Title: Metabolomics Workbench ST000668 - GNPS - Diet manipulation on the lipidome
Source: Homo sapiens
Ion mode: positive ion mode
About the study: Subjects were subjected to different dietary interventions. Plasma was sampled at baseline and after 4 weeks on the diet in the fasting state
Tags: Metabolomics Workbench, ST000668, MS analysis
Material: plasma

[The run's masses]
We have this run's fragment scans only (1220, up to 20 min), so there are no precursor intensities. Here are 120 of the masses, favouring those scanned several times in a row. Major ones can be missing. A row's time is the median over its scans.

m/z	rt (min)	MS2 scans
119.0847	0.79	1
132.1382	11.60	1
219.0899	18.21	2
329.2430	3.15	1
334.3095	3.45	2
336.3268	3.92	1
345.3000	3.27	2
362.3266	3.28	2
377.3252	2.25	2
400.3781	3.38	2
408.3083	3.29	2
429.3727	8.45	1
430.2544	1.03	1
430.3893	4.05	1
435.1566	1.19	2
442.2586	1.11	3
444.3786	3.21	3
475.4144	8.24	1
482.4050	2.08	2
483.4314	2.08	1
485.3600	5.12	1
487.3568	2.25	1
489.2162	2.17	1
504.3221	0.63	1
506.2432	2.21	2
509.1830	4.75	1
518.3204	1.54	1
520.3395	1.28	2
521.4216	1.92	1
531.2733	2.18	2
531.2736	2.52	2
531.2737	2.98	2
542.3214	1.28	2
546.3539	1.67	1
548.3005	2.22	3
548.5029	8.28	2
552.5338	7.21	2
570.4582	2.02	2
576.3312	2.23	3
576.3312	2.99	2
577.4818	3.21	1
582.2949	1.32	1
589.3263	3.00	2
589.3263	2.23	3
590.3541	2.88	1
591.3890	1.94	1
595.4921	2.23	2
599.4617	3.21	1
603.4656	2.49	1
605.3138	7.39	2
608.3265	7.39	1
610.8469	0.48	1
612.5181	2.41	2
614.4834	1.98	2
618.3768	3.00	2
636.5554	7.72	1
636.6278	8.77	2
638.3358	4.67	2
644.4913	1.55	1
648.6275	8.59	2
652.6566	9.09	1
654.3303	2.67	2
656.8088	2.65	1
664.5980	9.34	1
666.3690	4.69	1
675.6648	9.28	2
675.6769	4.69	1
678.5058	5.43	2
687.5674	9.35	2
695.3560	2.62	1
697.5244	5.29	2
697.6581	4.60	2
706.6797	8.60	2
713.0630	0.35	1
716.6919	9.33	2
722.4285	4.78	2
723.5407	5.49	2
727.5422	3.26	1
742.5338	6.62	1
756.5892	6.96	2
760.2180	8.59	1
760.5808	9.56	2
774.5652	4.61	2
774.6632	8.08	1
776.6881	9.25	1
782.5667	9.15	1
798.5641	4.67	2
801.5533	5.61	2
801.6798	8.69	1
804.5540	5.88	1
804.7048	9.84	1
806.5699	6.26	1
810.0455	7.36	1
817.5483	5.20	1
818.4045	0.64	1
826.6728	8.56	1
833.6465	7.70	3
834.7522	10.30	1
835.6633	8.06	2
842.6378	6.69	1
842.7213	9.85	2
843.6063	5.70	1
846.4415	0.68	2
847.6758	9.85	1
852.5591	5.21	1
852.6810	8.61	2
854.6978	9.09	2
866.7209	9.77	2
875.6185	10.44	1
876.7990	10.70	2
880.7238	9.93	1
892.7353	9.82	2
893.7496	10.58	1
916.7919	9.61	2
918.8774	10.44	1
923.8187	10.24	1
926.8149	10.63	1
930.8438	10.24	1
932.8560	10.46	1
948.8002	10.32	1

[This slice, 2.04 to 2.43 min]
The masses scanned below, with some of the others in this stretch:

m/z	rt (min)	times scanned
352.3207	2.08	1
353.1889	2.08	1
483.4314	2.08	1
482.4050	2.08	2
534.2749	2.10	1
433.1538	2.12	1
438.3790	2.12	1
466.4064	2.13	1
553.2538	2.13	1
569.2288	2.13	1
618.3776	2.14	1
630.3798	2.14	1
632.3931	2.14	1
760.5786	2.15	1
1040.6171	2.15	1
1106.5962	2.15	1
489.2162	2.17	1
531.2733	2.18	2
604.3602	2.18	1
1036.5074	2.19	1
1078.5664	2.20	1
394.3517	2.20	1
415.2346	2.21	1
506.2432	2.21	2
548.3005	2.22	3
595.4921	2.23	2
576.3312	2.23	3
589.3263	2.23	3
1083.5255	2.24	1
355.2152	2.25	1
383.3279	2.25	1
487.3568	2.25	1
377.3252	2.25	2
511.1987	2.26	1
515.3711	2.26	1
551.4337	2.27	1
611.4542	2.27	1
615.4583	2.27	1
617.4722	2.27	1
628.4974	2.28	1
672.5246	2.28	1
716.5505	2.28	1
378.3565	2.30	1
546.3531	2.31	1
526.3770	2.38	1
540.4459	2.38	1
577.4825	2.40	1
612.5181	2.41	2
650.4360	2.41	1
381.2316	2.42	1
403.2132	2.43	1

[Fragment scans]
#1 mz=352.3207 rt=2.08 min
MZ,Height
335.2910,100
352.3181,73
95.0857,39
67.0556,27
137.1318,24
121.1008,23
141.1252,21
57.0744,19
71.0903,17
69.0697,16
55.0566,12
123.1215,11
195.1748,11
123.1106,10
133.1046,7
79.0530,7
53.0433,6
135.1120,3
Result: Ion formula C22H42NO2+; adduct and structure open. This scan alone may not settle the call.

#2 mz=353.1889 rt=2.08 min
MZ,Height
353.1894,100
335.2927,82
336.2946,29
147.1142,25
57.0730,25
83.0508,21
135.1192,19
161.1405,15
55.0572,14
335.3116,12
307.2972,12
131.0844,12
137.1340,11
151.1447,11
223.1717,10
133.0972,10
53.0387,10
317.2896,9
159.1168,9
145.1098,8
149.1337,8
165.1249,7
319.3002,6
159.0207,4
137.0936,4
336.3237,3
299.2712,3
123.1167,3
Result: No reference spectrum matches. Formula: undetermined. By mass alone: 161.1405 C6H17N4O+, 159.1168 C12H15+, 53.0387 C4H5+.

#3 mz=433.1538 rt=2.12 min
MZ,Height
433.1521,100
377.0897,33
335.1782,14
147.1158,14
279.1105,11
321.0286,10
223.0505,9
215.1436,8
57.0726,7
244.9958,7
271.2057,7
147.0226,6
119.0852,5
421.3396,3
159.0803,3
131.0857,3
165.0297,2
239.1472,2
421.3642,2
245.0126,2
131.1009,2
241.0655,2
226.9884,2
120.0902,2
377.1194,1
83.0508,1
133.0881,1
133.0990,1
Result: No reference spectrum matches. Formula: undetermined. Mass differences fit C4H8 to 377.0897, H3PO4 to 335.1782. By mass alone: 131.0857 C10H11+, 119.0852 C9H11+.

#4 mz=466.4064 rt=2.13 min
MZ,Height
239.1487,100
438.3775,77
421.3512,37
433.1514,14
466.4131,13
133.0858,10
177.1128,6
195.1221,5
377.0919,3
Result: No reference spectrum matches. Formula: undetermined. Mass differences fit C2H4 to 438.3775, C2H7N to 421.3512.

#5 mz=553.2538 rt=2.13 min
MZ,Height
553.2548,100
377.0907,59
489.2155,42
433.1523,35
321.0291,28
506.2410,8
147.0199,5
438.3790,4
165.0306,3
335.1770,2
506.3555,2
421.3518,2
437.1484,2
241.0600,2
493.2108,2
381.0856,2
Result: Best ion formula, uncertain: C33H38NaO6+. Another ion of the same compound would help confirm this. Much of the strong signal is not assigned to this ion.

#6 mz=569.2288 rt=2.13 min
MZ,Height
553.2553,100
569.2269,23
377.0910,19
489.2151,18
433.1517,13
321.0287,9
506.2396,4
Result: Best ion formula, uncertain: C33H38KO6+. Another ion of the same compound would help confirm this. Much of the strong signal is not assigned to this ion.

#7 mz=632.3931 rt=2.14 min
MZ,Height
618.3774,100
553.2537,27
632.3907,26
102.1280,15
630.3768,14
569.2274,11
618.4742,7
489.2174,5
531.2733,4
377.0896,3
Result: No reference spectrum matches. Formula candidates: C39H54NO6+, score 0.11. By mass alone: 102.1280 C6H16N+.

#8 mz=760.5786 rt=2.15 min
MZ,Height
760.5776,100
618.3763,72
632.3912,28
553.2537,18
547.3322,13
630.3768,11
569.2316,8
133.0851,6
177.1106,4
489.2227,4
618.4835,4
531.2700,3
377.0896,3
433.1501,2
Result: Best ion formula, uncertain: C38H82NO13+. This spectrum alone may not be enough to confirm it. Much of the strong signal is not assigned to this ion.

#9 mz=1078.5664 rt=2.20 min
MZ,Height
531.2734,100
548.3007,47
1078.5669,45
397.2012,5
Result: Best ion formula, uncertain: C66H80NO12+. Another ion of the same compound would help confirm this. Much of the strong signal is not assigned to this ion.

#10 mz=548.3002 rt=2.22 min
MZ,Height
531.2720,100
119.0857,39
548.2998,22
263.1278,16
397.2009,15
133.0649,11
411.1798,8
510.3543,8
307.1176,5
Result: Likely formula C33H38O6 ([M+NH4]+, ion C33H42NO6+).
Annotated peaks:
  119.0857 C9H11+
  133.0649 C9H9O+
  263.1278 C15H19O4+
  307.1176 C16H19O6+
  397.2009 C24H29O5+
  411.1798 C24H27O6+
  531.2720 C33H39O6+ (NH3 lost)
  548.2998 precursor

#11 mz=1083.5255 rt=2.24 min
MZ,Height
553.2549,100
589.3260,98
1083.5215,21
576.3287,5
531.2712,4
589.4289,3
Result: Elutes with scan 10, and together they fit one molecule, C33H38O6, as [M+NH4]+ there and [2M+Na]+ here. That would make the ion C66H76NaO12+.

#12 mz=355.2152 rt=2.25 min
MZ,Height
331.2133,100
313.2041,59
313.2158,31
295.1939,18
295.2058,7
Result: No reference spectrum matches. Formula: undetermined. Mass differences fit C2H2O to 313.2041, C2H4O2 to 295.1939.

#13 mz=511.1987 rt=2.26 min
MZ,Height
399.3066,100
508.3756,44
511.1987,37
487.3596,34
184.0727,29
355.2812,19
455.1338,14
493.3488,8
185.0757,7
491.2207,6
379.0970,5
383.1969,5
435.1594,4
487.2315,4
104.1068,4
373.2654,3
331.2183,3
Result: Best ion formula, uncertain: C23H38NaO7P2+. Another ion of the same compound would help confirm this. Much of the strong signal is not assigned to this ion.

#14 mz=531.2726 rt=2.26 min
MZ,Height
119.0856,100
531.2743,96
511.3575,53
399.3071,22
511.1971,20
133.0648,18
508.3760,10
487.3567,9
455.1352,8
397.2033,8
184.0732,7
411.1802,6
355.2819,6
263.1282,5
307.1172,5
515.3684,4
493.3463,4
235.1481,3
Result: Elutes with scan 10, and together they fit one molecule, C33H38O6, as [M+NH4]+ there and [M+H]+ here. So this ion is probably C33H39O6+.
Annotated peaks:
  119.0856 C9H11+
  133.0648 C9H9O+
  263.1282 C15H19O4+
  307.1172 C16H19O6+
  397.2033 C24H29O5+
  399.3071 C30H39+
  411.1802 C24H27O6+
  531.2743 precursor

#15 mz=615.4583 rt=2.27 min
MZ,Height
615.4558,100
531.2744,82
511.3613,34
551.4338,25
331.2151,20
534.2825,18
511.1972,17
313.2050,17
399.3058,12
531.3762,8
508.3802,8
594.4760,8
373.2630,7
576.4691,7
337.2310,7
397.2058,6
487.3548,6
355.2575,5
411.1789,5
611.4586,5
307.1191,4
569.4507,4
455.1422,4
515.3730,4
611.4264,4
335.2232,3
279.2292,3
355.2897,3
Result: Best ion formula, uncertain: C36H64NaO6+. Another ion of the same compound would help confirm this. Much of the strong signal is not assigned to this ion.

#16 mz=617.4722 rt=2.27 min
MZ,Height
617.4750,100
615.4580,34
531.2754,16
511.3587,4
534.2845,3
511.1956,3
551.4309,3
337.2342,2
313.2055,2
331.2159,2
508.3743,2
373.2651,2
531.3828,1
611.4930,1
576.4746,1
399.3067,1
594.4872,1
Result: Best ion formula, uncertain: C36H66NaO6+. This scan alone may not settle the call.

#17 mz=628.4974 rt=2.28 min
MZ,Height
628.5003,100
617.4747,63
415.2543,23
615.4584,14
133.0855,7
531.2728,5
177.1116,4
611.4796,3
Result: Likely formula C32H66O10 ([M+NH4]+, ion C32H70NO10+).

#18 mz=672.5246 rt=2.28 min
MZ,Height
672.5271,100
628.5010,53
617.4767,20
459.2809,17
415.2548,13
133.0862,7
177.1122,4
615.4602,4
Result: Best ion formula, uncertain: C34H74NO11+.

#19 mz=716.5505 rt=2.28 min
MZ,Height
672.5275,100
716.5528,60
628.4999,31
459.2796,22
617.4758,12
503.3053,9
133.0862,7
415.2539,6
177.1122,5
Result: Best ion formula, uncertain: C36H78NO12+. This scan alone may not settle the call.

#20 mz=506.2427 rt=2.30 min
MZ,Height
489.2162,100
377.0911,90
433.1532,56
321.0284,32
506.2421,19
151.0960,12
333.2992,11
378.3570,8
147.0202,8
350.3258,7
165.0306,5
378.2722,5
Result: Likely formula C23H38O7P2 ([M+NH4]+, ion C23H42NO7P2+).
Structure candidates for C23H38O7P2 [M+NH4]+, most likely first:
  CC(C)(C)c1cc(C(C)(C)C)c(OP2OCC3(CO2)COP(=O)(O)OC3)c(C(C)(C)C)c1 (in silico), p=18%
  none of these, p=82%
Annotated peaks:
  147.0202 C5H8O3P+
  151.0960 C6H15O4+
  165.0306 C5H10O4P+
  321.0284 C11H15O7P2+
  377.0911 C15H23O7P2+
  433.1532 C19H31O7P2+ (C4H11N lost)
  489.2162 C23H39O7P2+ (NH3 lost)
  506.2421 precursor

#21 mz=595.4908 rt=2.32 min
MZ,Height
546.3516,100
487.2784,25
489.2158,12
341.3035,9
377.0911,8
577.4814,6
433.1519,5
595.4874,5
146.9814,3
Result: Best ion formula, uncertain: C36H67O6+. Another ion of the same compound would help confirm this. Much of the strong signal is not assigned to this ion.

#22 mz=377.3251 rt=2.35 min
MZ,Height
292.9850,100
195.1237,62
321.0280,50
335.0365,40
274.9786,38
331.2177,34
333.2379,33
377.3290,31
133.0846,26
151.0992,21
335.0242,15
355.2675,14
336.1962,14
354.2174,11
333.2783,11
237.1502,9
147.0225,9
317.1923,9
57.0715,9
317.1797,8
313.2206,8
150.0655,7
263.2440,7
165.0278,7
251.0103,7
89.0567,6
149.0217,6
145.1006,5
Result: Best ion formula, uncertain: C21H45O5+. This scan alone may not settle the call.

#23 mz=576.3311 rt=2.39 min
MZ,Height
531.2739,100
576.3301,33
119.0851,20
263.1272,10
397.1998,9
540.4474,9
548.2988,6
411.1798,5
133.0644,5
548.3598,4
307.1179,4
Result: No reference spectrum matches. Formula candidates: C35H46NO6+, score 0.31; C28H51NO9P+, score 0.11. Mass differences fit C2H7N to 531.2739. By mass alone: 119.0851 C9H11+.

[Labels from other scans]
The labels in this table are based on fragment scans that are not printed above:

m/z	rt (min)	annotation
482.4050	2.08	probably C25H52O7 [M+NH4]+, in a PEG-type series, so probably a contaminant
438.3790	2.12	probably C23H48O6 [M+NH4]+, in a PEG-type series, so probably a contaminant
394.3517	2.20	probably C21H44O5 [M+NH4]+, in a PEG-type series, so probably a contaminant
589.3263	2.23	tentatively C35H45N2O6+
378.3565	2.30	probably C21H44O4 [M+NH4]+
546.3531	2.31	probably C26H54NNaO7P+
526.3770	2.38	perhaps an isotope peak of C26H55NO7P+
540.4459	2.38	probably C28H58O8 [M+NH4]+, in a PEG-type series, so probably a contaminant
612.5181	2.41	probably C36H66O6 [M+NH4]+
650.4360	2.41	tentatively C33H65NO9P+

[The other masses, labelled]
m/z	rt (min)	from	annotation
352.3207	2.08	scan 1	probably C22H42NO2+
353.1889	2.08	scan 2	unknown
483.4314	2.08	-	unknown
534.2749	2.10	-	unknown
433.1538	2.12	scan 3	unknown
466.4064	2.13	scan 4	unknown
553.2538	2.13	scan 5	tentatively C33H38NaO6+ (the spectrum may be mixed)
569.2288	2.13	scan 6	tentatively C33H38KO6+ (the spectrum may be mixed)
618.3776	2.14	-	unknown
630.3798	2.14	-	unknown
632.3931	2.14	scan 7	unknown
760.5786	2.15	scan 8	tentatively C38H82NO13+ (the spectrum may be mixed)
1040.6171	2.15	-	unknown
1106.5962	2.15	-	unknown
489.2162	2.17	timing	probably [M+H]+ of the molecule that gives 506.2432 (C23H38O7P2)
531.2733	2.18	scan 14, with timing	probably [M+H]+ of the molecule that gives 548.3005 (C33H38O6)
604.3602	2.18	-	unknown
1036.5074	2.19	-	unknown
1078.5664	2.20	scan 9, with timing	probably [2M+NH4]+ of the molecule that gives 548.3005 (C33H38O6)
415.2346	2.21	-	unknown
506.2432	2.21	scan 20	probably C23H38O7P2 [M+NH4]+
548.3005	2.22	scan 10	probably C33H38O6 [M+NH4]+
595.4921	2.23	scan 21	tentatively C36H67O6+ (the spectrum may be mixed)
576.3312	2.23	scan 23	unknown
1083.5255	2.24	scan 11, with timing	probably [2M+Na]+ of the molecule that gives 548.3005 (C33H38O6)
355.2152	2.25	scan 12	unknown
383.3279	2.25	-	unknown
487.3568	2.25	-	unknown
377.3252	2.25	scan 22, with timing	probably [M+H]+ of the molecule that gives 394.3517 (C21H44O5), in a PEG-type series, so probably a contaminant
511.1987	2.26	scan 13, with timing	probably [M+Na]+ of the molecule that gives 506.2432 (C23H38O7P2)
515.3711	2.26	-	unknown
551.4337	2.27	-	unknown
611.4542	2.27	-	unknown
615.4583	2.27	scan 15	tentatively C36H64NaO6+ (the spectrum may be mixed)
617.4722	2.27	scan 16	tentatively C36H66NaO6+
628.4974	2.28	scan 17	probably C32H66O10 [M+NH4]+
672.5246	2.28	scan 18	tentatively C34H74NO11+
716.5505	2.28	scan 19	tentatively C36H78NO12+
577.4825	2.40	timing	probably [M+H-H2O]+ of the molecule that gives 612.5181 (C36H66O6)
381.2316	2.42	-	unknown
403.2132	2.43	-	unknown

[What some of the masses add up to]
- At 2.20 min, 2 masses probably come from one molecule, C21H44O5, in a PEG-type series, so probably a contaminant: 394.3517 [M+NH4]+ and 377.3252 [M+H]+.
- At 2.21 min, 3 masses probably come from one molecule, C23H38O7P2: 506.2432 [M+NH4]+, 489.2162 [M+H]+ and 511.1987 [M+Na]+.
- At 2.22 min, 4 masses probably come from one molecule, C33H38O6: 548.3005 [M+NH4]+, 531.2733 [M+H]+, 1083.5255 [2M+Na]+ and 1078.5664 [2M+NH4]+.
- At 2.41 min, 2 masses probably come from one molecule, C36H66O6: 612.5181 [M+NH4]+ and 577.4825 [M+H-H2O]+.